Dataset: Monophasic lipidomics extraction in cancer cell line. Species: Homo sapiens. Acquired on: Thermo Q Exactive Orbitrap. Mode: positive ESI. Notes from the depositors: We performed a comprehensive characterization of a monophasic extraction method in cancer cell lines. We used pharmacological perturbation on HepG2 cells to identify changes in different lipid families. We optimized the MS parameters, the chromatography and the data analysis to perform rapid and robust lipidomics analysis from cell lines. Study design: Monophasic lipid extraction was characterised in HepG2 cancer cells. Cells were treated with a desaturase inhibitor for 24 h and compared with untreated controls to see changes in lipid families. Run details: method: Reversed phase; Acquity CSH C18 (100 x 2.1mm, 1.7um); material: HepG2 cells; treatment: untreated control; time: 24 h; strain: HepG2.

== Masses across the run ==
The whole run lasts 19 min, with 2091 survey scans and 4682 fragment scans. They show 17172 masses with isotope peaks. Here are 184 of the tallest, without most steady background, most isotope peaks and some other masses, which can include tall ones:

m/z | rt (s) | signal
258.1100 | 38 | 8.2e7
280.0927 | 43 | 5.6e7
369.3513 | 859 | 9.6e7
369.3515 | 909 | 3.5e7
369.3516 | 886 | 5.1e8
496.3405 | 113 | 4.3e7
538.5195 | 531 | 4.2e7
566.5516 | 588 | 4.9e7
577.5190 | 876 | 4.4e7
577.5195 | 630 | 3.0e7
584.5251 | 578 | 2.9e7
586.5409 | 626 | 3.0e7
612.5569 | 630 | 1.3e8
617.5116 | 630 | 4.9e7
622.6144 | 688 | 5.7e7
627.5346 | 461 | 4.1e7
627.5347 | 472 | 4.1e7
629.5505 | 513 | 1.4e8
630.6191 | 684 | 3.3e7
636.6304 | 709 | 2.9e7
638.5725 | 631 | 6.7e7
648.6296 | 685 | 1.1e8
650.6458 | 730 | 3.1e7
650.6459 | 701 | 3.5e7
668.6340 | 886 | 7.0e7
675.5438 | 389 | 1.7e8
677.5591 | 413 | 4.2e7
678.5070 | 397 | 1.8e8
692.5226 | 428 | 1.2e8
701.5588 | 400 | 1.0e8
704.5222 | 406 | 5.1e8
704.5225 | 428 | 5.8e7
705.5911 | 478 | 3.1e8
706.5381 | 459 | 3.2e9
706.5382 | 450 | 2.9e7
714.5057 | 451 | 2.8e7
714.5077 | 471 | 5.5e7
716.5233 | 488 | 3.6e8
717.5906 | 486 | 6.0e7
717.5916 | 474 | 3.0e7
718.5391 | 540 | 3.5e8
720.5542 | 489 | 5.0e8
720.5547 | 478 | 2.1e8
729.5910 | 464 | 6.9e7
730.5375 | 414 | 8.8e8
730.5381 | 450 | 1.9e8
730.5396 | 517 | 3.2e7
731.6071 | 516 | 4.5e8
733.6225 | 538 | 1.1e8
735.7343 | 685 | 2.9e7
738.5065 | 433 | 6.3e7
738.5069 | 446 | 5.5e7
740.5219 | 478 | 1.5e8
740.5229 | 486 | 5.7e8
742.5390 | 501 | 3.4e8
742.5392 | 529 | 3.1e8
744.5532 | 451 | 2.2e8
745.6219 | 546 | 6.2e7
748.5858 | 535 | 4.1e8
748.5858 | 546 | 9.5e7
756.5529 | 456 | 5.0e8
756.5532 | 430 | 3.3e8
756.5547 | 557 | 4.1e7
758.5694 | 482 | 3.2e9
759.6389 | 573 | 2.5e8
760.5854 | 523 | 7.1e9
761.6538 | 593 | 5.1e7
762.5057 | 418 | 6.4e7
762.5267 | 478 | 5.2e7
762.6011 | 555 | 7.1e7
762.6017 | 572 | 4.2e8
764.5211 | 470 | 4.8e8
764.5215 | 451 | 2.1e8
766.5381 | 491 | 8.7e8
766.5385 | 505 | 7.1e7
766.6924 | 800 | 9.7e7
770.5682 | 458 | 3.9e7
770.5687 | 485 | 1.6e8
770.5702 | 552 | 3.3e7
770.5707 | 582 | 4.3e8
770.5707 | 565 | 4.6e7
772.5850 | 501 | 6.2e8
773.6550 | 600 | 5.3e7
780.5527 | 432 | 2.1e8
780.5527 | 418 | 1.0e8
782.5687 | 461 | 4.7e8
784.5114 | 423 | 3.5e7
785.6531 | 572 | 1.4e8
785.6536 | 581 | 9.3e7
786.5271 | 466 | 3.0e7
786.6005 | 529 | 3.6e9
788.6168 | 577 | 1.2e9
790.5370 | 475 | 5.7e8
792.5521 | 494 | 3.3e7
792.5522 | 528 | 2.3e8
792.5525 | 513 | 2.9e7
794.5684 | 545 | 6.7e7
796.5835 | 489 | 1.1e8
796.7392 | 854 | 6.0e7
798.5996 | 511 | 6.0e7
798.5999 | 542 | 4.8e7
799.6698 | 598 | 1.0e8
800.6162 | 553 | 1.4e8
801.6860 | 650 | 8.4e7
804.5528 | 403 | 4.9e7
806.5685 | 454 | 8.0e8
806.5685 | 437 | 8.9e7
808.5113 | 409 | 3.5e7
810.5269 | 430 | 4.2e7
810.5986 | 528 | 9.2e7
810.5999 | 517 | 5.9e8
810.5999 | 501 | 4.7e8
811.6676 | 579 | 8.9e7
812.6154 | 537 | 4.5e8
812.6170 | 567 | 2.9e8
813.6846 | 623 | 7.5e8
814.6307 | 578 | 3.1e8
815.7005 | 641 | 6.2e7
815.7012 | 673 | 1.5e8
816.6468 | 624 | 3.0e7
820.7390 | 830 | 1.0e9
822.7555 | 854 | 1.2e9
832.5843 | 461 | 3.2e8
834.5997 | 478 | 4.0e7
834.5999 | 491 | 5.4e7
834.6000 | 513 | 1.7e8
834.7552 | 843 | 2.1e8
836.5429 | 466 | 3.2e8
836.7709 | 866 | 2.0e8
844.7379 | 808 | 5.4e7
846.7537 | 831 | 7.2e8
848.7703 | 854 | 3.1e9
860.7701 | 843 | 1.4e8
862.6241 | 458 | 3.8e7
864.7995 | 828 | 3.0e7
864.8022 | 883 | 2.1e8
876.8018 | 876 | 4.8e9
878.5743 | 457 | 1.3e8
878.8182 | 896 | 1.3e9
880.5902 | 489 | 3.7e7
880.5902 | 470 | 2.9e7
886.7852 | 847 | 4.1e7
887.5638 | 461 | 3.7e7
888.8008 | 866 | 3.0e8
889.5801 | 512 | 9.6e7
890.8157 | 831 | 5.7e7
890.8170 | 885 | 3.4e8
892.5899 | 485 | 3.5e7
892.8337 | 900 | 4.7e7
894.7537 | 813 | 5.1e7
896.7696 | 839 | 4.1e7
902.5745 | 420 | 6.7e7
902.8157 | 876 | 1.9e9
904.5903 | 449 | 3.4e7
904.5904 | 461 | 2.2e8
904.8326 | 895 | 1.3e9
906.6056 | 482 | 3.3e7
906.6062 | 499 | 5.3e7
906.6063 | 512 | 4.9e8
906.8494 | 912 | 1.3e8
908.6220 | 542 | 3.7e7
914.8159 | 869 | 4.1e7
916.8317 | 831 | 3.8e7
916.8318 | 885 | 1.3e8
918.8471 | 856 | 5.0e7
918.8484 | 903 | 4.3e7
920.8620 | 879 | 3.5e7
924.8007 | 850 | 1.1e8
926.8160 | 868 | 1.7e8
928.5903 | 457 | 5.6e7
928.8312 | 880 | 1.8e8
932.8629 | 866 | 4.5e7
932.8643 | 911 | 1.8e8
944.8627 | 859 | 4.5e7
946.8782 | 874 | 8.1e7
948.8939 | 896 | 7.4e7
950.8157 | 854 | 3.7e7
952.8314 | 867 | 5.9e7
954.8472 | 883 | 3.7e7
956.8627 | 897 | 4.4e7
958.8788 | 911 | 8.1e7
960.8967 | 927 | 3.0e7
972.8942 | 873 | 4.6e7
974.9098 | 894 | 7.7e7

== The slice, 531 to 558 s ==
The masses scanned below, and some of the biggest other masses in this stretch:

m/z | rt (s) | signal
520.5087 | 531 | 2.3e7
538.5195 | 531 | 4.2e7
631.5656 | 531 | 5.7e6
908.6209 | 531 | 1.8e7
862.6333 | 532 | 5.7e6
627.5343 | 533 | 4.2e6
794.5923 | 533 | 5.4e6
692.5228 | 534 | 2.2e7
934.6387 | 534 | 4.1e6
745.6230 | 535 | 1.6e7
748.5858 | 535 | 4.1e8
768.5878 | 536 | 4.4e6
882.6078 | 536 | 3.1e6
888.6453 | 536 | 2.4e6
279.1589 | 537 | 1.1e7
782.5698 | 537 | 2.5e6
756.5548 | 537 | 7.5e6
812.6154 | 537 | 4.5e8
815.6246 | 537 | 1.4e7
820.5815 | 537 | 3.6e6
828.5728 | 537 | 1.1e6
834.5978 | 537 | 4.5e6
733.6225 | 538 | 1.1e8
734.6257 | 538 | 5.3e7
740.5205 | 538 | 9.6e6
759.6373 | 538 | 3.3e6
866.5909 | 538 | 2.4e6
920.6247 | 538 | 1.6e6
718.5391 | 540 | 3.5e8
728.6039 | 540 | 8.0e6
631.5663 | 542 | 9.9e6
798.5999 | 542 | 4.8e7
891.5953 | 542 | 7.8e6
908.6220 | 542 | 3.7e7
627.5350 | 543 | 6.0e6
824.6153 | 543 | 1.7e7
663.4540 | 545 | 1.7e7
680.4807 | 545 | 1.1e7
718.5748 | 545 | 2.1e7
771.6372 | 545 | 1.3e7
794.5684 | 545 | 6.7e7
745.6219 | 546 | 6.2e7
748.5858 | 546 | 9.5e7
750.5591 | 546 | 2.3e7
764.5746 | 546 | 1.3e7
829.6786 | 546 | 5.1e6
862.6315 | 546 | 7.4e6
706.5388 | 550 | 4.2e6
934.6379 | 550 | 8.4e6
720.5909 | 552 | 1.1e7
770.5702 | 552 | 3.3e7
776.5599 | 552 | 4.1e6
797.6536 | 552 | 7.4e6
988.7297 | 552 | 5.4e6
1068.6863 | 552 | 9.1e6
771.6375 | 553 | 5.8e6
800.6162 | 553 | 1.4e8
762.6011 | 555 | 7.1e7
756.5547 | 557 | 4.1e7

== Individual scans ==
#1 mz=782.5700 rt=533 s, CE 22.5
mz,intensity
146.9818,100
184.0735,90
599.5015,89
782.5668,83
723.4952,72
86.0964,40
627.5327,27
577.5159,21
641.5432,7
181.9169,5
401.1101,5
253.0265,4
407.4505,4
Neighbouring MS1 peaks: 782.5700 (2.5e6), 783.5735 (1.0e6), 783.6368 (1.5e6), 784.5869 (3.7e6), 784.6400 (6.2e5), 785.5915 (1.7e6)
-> The ion is C42H82NNaO8P+. Estimated probability 0.97. Likely class: Glycerophospholipids.
Annotated peaks:
86.0964 C5H12N+
146.9818 C2H5NaO4P+
723.4952 C39H73NaO8P+ (loss of C3H9N)
782.5668 C42H82NNaO8P+ precursor

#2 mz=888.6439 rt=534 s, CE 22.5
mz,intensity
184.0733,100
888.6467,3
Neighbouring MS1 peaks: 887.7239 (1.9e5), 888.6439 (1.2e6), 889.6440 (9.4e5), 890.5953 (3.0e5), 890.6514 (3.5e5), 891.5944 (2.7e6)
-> Lipid: PC 44:7 (C52H90NO8P, [M+H]+). Only the total of carbons and double bonds is known.
Annotated peaks:
184.0733 C5H15NO4P+
888.6467 C52H91NO8P+ precursor

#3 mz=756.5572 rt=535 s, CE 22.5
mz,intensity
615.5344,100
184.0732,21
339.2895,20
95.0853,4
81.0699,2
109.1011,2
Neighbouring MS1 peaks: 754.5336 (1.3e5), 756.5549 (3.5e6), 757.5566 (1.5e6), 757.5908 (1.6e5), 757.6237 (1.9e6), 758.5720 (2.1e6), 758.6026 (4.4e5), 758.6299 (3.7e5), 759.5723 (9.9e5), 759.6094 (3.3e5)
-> The ion is C42H79NO8P+. Estimated probability 1.00. Likely class: Glycerophospholipids.
Annotated peaks:
95.0853 C7H11+
184.0732 C5H15NO4P+
339.2895 C21H39O3+
615.5344 C40H71O4+

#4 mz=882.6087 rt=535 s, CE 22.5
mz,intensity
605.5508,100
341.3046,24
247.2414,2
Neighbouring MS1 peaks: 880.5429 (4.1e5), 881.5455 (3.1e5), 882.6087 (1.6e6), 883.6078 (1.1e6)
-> phosphatidylinositol; PI 36:1; C45H85O13P; [M+NH4]+. Only the total of carbons and double bonds is known.
Annotated peaks:
341.3046 C21H41O3+
605.5508 C39H73O4+

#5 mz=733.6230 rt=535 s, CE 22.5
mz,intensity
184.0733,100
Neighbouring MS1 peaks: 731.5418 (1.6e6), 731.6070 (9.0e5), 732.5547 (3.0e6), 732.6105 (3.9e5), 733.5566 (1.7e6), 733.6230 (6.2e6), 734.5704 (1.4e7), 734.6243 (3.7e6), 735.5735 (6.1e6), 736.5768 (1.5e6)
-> Ion C41H86N2O6P+, likely [M+H]+ of C41H85N2O6P; structure open. Estimated probability 0.91. Likely class: Sphingolipids.
Annotated peaks:
184.0733 C5H15NO4P+

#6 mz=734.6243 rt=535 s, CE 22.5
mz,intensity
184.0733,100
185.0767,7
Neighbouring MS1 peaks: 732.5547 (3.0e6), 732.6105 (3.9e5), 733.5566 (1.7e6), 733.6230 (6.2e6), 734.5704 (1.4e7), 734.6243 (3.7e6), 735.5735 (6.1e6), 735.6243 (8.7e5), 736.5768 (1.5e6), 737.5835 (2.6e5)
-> [M+H]+ of SM 36:0;O2, C41H85N2O6P. The selected precursor is its M+1 isotope peak. Estimated probability 0.93. The spectrum may be mixed.

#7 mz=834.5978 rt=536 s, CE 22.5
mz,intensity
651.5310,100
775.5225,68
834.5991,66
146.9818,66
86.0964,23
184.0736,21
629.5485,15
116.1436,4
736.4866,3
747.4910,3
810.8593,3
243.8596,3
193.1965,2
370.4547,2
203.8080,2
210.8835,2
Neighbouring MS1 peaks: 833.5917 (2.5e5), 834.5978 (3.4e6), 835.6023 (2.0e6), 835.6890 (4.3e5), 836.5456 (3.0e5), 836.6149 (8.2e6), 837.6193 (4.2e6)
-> Ion C46H86NNaO8P+, likely [M+Na]+ of C46H86NO8P; structure open. Estimated probability 0.77. Likely class: Glycerophospholipids.
Annotated peaks:
86.0964 C5H12N+
146.9818 C2H5NaO4P+
775.5225 C43H77NaO8P+ (loss of C3H9N)
834.5991 C46H86NNaO8P+ precursor

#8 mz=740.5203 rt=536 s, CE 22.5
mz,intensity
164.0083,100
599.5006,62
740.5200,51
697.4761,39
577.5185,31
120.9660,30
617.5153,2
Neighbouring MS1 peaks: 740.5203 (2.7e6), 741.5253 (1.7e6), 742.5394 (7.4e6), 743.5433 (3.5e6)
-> Ion C39H76NNaO8P+, likely [M+Na]+ of C39H76NO8P; structure open. Estimated probability 0.92. Likely class: Glycerophospholipids.
Annotated peaks:
164.0083 C2H8NNaO4P+
599.5006 C37H68NaO4+
697.4761 C37H71NaO8P+ (loss of C2H5N)
740.5200 C39H76NNaO8P+ precursor

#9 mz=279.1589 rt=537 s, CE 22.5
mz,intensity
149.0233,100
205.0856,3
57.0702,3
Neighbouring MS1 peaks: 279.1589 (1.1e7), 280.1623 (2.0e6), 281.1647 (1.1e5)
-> Ion C16H23O4+, likely [M+H]+ of C16H22O4; structure open. Estimated probability 0.77. Likely class: Benzene and substituted derivatives.
Annotated peaks:
149.0233 C8H5O3+
Structure candidates for C16H22O4 [M+H]+, most likely first:
Dibutyl phthalate, CCCCOC(=O)c1ccccc1C(=O)OCCCC: 0.44
Diisobutyl phthalate, CC(C)COC(=O)c1ccccc1C(=O)OCC(C)C: 0.10
Butyl isobutyl phthalate, CCCCOC(=O)c1ccccc1C(=O)OCC(C)C: 0.06
Octyl hydrogen phthalate, CCCCCCCCOC(=O)c1ccccc1C(=O)O: 0.06
none of these: 0.34

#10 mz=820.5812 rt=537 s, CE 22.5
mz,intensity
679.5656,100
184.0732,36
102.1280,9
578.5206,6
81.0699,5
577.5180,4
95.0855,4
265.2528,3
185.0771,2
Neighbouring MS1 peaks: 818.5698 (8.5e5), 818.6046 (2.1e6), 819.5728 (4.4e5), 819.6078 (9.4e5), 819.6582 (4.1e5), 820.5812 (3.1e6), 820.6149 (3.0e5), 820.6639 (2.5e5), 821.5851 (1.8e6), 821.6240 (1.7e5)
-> The ion is C47H83NO8P+. Estimated probability 0.98. Likely class: Glycerophospholipids.
Annotated peaks:
81.0699 C6H9+
95.0855 C7H11+
102.1280 C6H16N+
184.0732 C5H15NO4P+
577.5180 C37H69O4+
679.5656 C45H75O4+

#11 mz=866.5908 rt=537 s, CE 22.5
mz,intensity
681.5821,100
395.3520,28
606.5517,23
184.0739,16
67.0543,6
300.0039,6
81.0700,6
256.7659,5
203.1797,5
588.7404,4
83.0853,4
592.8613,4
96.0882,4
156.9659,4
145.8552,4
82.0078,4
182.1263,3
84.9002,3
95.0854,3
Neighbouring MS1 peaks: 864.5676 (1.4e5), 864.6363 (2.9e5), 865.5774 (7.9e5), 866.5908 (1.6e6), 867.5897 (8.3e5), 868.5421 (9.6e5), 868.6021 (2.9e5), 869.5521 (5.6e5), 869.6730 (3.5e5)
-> [M+H]+ of PS 42:5, C48H84NO10P (rule-based lipid annotation).
Annotated peaks:
67.0543 C5H7+
81.0700 C6H9+
83.0853 C6H11+
203.1797 C15H23+
395.3520 C25H47O3+

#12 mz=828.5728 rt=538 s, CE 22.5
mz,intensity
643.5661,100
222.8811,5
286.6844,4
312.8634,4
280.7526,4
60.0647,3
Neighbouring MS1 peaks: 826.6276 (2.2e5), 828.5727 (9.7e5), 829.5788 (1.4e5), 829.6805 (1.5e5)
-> phosphatidylserine; PS 39:3; C45H82NO10P; [M+H]+.
Annotated peaks:
643.5661 C42H75O4+

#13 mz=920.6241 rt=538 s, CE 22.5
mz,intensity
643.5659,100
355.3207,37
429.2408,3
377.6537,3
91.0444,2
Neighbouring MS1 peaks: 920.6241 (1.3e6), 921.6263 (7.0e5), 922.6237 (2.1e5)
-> phosphatidylinositol; PI 39:3; C48H87O13P; [M+NH4]+.
Annotated peaks:
355.3207 C22H43O3+
643.5659 C42H75O4+

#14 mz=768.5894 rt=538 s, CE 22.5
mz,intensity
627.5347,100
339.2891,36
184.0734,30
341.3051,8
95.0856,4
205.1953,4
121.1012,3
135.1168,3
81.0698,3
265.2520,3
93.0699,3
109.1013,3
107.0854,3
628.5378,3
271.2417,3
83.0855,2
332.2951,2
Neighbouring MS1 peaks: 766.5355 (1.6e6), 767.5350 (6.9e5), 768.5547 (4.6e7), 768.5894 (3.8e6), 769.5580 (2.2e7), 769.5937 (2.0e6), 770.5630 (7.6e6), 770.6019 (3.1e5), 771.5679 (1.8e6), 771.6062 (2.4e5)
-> Ion C44H83NO7P+, likely [M+H]+ of C44H82NO7P; structure open. Estimated probability 0.90. Likely class: Glycerophospholipids.
Annotated peaks:
95.0856 C7H11+
184.0734 C5H15NO4P+
339.2891 C21H39O3+
341.3051 C21H41O3+
627.5347 C41H71O4+

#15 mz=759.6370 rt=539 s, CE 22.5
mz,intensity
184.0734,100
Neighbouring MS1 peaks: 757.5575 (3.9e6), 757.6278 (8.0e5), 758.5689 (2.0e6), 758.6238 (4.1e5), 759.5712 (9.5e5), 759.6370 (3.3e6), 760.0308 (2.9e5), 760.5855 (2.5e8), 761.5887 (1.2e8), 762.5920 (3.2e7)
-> [M+H]+ of SM 38:1;O2, C43H87N2O6P. Estimated probability 1.00.
Annotated peaks:
184.0734 C5H15NO4P+

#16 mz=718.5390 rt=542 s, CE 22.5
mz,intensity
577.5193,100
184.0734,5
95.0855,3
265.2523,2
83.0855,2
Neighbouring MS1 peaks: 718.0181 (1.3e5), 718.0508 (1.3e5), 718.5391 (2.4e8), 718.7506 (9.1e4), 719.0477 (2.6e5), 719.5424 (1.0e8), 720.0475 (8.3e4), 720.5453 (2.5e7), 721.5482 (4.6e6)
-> Elutes with scan 8, and together they fit one molecule, C39H76NO8P, as [M+Na]+ there and [M+H]+ here. Lipid: PE 34:1 (C39H76NO8P, [M+H]+).
Annotated peaks:
577.5193 C37H69O4+

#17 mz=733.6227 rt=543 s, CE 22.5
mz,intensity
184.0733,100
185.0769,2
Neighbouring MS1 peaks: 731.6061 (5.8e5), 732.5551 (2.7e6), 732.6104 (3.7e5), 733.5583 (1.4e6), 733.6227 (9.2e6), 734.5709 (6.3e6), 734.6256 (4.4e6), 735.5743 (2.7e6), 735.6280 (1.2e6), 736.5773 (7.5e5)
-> Ion C41H86N2O6P+, likely [M+H]+ of C41H85N2O6P; structure open. Estimated probability 1.00. Likely class: Sphingolipids.
Annotated peaks:
184.0733 C5H15NO4P+

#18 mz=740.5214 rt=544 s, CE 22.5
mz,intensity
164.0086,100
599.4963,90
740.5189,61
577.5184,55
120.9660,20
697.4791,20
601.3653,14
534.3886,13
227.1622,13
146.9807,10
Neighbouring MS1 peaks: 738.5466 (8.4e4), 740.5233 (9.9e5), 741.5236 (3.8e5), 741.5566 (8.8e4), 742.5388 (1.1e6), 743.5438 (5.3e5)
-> Elutes with scan 16, and the two masses fit one molecule, C39H76NO8P, as [M+H]+ there and [M+Na]+ here. That would make the ion C39H76NNaO8P+.
Annotated peaks:
164.0086 C2H8NNaO4P+
227.1622 C11H24NaO3+
697.4791 C37H71NaO8P+ (loss of C2H5N)
740.5189 C39H76NNaO8P+ precursor

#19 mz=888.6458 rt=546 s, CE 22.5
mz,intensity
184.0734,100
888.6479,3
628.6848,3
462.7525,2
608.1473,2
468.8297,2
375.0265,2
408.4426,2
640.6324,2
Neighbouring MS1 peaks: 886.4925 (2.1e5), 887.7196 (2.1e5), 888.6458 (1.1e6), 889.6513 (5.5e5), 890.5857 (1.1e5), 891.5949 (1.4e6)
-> PC 44:7, C52H90NO8P, [M+H]+; phosphatidylcholine by its class-specific fragments.
Annotated peaks:
184.0734 C5H15NO4P+
888.6479 C52H91NO8P+ precursor

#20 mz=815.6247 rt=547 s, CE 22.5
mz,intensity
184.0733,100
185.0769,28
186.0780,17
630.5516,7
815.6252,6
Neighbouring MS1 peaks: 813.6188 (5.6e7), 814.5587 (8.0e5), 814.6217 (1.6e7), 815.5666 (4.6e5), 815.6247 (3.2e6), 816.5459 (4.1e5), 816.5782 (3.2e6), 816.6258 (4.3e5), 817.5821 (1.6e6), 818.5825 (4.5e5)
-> Tentative composition C43H89N2NaO8P+. Another ion of the same compound would help confirm this. Estimated probability 0.89.

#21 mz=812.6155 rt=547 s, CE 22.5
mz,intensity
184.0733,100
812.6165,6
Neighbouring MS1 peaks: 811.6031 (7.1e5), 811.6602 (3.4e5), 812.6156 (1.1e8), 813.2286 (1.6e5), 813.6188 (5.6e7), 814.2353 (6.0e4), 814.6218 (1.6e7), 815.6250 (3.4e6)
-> Comes out with scan 7, and the two masses fit one molecule, C46H86NO8P, as [M+Na]+ there and [M+H]+ here. So this ion is probably C46H87NO8P+.
Annotated peaks:
184.0733 C5H15NO4P+
812.6165 C46H87NO8P+ precursor

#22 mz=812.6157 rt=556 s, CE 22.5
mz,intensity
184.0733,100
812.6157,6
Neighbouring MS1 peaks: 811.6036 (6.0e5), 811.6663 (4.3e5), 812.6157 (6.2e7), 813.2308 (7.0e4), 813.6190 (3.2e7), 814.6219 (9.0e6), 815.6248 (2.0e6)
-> This mass peaks at the same time as that of scan 7, and together they fit one molecule, C46H86NO8P, as [M+Na]+ there and [M+H]+ here. The ion is then C46H87NO8P+.
Annotated peaks:
184.0733 C5H15NO4P+
812.6157 C46H87NO8P+ precursor

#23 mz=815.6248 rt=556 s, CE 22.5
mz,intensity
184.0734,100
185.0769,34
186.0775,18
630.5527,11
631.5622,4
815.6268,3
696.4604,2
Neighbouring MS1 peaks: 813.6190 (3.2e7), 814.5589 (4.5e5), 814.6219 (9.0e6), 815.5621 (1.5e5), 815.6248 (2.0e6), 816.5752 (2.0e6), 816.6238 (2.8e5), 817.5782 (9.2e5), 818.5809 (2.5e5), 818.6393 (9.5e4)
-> Tentative composition C43H89N2NaO8P+. Another ion of the same compound would help confirm this. Estimated probability 0.81.

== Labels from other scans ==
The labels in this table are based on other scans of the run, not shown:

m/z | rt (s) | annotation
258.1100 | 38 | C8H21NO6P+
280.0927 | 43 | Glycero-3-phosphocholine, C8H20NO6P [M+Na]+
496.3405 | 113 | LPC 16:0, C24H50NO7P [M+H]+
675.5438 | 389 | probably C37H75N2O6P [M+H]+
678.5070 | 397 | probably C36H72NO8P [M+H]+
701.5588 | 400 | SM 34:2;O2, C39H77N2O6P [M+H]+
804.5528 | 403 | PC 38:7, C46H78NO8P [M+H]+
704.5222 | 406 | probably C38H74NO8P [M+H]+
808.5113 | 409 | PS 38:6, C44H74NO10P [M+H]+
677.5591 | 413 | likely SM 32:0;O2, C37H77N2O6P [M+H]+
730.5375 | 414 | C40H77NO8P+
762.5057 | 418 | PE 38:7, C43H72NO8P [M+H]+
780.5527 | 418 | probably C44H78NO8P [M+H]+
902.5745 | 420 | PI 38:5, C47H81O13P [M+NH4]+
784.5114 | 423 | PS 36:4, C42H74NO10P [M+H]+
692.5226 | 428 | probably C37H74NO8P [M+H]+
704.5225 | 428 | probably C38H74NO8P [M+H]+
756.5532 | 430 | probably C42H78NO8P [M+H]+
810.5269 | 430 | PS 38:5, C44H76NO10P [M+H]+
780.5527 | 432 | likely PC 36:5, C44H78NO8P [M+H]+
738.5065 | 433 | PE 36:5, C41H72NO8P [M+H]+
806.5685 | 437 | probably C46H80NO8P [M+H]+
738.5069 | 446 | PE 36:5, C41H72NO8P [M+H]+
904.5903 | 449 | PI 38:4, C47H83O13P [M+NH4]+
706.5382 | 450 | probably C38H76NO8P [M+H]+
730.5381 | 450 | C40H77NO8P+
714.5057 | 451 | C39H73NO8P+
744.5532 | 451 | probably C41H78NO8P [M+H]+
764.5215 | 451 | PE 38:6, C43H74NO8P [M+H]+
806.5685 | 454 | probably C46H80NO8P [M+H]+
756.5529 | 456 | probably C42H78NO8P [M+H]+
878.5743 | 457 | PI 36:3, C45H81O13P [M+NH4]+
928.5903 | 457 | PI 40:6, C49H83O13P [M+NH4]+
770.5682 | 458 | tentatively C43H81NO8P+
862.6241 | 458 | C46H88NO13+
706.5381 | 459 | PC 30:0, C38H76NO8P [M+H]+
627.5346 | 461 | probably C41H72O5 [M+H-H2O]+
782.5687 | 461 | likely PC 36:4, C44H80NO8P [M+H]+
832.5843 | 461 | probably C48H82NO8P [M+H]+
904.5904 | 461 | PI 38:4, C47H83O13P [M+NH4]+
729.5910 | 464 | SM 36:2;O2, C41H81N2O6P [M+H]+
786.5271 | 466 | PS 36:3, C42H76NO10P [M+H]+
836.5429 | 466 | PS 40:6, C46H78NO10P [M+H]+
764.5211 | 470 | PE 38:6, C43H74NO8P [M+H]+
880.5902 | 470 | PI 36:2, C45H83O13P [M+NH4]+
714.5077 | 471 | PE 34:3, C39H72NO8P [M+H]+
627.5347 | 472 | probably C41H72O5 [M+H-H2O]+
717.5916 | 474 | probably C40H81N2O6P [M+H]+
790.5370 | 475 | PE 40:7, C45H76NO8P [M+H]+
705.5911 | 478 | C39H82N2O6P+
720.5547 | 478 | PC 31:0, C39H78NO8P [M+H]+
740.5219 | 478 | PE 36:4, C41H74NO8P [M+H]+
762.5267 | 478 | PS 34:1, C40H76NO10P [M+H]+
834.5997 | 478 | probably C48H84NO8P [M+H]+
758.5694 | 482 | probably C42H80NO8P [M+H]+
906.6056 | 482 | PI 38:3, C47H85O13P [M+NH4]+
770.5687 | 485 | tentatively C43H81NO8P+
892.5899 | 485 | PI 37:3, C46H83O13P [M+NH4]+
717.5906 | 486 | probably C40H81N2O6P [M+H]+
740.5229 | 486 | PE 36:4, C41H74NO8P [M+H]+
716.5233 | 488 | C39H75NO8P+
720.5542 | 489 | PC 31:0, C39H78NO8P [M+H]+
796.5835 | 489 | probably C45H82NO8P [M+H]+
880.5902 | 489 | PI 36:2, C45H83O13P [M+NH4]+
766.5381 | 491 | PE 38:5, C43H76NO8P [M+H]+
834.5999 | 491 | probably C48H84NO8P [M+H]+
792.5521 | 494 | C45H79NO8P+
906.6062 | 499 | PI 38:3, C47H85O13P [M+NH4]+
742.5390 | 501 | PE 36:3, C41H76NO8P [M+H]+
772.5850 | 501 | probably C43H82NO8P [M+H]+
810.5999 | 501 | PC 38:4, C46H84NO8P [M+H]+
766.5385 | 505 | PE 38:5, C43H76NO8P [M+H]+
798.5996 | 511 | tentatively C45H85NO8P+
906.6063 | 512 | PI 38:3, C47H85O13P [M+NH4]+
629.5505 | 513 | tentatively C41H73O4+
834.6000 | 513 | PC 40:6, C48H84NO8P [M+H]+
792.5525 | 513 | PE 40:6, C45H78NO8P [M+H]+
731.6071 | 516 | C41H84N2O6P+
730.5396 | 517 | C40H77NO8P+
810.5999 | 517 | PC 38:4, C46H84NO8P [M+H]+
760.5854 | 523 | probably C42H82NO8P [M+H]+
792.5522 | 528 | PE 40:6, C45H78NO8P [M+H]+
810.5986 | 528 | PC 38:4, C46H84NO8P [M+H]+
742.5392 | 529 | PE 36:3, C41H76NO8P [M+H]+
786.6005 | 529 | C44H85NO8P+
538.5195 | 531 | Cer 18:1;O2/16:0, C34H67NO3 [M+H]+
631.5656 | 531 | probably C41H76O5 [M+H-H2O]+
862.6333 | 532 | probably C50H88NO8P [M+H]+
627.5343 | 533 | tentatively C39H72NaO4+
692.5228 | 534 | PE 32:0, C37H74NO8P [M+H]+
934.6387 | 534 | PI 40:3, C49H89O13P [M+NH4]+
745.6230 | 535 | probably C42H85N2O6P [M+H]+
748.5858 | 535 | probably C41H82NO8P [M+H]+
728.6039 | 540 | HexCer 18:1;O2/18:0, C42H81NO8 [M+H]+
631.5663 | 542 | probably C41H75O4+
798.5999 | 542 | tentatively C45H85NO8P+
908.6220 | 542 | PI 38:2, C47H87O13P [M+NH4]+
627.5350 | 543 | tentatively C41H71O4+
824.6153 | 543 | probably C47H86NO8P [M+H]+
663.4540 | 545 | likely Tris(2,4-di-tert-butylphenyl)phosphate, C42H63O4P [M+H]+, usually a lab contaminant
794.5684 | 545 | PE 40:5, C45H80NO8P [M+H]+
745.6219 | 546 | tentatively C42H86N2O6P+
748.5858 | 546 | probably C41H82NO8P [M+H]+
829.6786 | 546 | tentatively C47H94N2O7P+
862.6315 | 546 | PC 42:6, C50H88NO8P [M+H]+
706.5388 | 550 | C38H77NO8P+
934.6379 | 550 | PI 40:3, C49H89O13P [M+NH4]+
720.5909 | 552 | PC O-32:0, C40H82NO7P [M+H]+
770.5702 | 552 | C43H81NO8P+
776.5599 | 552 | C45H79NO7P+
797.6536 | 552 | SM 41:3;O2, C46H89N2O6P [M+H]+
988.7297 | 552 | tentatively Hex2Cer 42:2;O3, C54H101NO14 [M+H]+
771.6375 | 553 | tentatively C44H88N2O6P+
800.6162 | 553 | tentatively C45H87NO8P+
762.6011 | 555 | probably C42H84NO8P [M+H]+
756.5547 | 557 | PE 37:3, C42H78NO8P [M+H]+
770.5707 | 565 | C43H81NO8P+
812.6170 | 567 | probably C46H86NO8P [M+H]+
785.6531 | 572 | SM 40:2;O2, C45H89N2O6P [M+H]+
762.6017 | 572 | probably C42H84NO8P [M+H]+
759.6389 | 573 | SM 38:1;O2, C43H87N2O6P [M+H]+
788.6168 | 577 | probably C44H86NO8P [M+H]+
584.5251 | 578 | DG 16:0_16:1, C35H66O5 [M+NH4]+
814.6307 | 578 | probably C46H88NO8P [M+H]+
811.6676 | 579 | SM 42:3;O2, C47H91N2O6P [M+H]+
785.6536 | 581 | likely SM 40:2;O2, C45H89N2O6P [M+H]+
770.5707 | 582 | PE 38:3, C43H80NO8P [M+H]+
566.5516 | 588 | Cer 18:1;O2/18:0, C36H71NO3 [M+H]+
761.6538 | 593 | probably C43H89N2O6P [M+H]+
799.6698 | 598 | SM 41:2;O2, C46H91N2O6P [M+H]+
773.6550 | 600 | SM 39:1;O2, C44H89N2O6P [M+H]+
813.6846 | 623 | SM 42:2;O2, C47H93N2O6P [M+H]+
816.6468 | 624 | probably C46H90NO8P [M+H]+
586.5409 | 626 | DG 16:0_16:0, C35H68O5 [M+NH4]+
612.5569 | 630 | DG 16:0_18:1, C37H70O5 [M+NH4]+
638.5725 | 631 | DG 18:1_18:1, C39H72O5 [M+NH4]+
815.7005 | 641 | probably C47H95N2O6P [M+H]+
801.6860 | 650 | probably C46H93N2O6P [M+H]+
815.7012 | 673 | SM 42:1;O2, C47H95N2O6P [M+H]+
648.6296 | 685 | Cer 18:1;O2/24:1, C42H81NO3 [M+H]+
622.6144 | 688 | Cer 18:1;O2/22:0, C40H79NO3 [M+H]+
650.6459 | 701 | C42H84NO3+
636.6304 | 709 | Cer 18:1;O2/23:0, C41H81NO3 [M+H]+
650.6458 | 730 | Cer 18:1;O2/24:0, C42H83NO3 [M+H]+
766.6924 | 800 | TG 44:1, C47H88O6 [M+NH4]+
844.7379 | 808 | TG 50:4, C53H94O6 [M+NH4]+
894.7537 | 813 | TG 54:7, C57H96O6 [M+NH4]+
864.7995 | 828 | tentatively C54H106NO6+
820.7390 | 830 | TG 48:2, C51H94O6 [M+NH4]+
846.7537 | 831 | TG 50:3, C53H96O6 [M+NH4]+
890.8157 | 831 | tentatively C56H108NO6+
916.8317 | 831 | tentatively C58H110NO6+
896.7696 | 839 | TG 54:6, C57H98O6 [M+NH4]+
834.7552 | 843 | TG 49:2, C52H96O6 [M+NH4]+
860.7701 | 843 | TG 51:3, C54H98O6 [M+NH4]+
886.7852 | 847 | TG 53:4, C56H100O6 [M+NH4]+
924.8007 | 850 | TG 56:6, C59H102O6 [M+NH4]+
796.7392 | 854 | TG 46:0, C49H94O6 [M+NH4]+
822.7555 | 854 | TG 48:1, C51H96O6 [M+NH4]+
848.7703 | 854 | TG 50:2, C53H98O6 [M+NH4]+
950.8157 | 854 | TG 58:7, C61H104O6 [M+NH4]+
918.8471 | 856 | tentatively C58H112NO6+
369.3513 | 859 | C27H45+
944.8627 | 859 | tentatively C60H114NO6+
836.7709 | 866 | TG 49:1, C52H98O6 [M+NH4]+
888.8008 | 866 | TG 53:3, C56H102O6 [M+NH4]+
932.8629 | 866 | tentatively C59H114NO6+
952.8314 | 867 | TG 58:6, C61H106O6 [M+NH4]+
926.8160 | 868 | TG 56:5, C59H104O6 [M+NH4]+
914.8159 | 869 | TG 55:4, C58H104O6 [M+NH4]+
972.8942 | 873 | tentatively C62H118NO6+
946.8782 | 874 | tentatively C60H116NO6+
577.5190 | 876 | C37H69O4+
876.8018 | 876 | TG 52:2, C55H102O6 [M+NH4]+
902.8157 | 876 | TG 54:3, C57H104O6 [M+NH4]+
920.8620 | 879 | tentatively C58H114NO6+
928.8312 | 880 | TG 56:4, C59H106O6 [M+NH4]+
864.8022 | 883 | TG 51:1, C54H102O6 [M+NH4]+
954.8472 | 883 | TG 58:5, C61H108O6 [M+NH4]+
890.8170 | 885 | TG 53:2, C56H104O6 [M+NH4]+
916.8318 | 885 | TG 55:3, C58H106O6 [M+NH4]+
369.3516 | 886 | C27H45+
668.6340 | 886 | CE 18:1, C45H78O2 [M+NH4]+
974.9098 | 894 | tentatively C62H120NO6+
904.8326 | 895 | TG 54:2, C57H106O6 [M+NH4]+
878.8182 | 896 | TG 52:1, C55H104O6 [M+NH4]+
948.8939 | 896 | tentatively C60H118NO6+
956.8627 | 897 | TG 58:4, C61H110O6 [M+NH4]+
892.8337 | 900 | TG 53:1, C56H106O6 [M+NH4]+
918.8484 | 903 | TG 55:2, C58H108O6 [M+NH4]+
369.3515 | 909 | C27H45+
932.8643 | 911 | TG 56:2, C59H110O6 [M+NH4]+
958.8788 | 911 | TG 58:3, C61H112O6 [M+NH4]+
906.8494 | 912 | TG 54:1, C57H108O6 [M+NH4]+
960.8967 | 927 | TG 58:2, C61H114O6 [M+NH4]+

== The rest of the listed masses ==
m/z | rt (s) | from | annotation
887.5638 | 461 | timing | probably [M+H]+ of the molecule that gives 904.5904 (PI 38:4)
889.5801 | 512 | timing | probably [M+H]+ of the molecule that gives 906.6063 (PI 38:3)
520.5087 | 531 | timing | probably [M+H-H2O]+ of the molecule that gives 538.5195 (Cer 18:1;O2/16:0)
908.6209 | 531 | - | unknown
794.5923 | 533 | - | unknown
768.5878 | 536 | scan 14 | probably C44H82NO7P [M+H]+
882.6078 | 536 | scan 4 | PI 36:1, C45H85O13P [M+NH4]+
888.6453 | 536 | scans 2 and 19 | PC 44:7, C52H90NO8P [M+H]+
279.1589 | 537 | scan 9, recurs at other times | probably C16H22O4 [M+H]+ (perhaps background, or a peak's tail)
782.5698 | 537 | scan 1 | C42H82NNaO8P+
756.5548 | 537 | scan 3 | C42H79NO8P+
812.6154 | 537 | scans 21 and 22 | probably C46H86NO8P [M+H]+
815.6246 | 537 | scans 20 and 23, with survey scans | probably an isotope peak of 812.6154, and not the ion that its scan alone suggests
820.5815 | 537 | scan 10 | C47H83NO8P+
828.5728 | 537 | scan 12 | PS 39:3, C45H82NO10P [M+H]+
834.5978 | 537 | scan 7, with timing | probably [M+Na]+ of the molecule that gives 812.6154 (C46H86NO8P)
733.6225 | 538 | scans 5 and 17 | probably C41H85N2O6P [M+H]+
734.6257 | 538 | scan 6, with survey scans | probably an isotope peak of 733.6225
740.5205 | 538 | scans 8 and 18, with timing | probably [M+Na]+ of the molecule that gives 718.5391 (PE 34:1)
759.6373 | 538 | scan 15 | SM 38:1;O2, C43H87N2O6P [M+H]+
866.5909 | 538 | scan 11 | PS 42:5, C48H84NO10P [M+H]+
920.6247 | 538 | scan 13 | PI 39:3, C48H87O13P [M+NH4]+
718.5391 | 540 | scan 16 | PE 34:1, C39H76NO8P [M+H]+
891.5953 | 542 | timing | probably [M+H]+ of the molecule that gives 908.6220 (PI 38:2)
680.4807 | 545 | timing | probably [M+NH4]+ of the molecule that gives 663.4540 (likely Tris(2,4-di-tert-butylphenyl)phosphate), usually a lab contaminant
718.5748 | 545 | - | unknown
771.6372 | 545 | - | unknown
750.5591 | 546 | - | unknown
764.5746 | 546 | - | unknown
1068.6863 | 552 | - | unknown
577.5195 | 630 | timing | probably [M+H-H2O]+ of the molecule that gives 612.5569 (DG 16:0_18:1)
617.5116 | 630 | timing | probably [M+Na]+ of the molecule that gives 612.5569 (DG 16:0_18:1)
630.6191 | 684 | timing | probably [M+H-H2O]+ of the molecule that gives 648.6296 (Cer 18:1;O2/24:1)
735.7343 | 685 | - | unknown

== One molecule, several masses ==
- At 461 s, 2 masses probably come from one molecule, PI 38:4 (C47H83O13P): 904.5904 [M+NH4]+ and 887.5638 [M+H]+.
- At 512 s, 2 masses probably come from one molecule, PI 38:3 (C47H85O13P): 906.6063 [M+NH4]+ and 889.5801 [M+H]+.
- At 531 s, 2 masses probably come from one molecule, Cer 18:1;O2/16:0 (C34H67NO3): 538.5195 [M+H]+ and 520.5087 [M+H-H2O]+.
- At 537 s, 2 masses probably come from one molecule, C46H86NO8P: 812.6154 [M+H]+ and 834.5978 [M+Na]+.
- At 540 s, 2 masses probably come from one molecule, PE 34:1 (C39H76NO8P): 718.5391 [M+H]+ and 740.5205 [M+Na]+.
- At 542 s, 2 masses probably come from one molecule, PI 38:2 (C47H87O13P): 908.6220 [M+NH4]+ and 891.5953 [M+H]+.
- At 545 s, 2 masses probably come from one molecule, likely Tris(2,4-di-tert-butylphenyl)phosphate (C42H63O4P), usually a lab contaminant: 663.4540 [M+H]+ and 680.4807 [M+NH4]+.
- At 630 s, 3 masses probably come from one molecule, DG 16:0_18:1 (C37H70O5): 612.5569 [M+NH4]+, 617.5116 [M+Na]+ and 577.5195 [M+H-H2O]+.
- At 685 s, 2 masses probably come from one molecule, Cer 18:1;O2/24:1 (C42H81NO3): 648.6296 [M+H]+ and 630.6191 [M+H-H2O]+.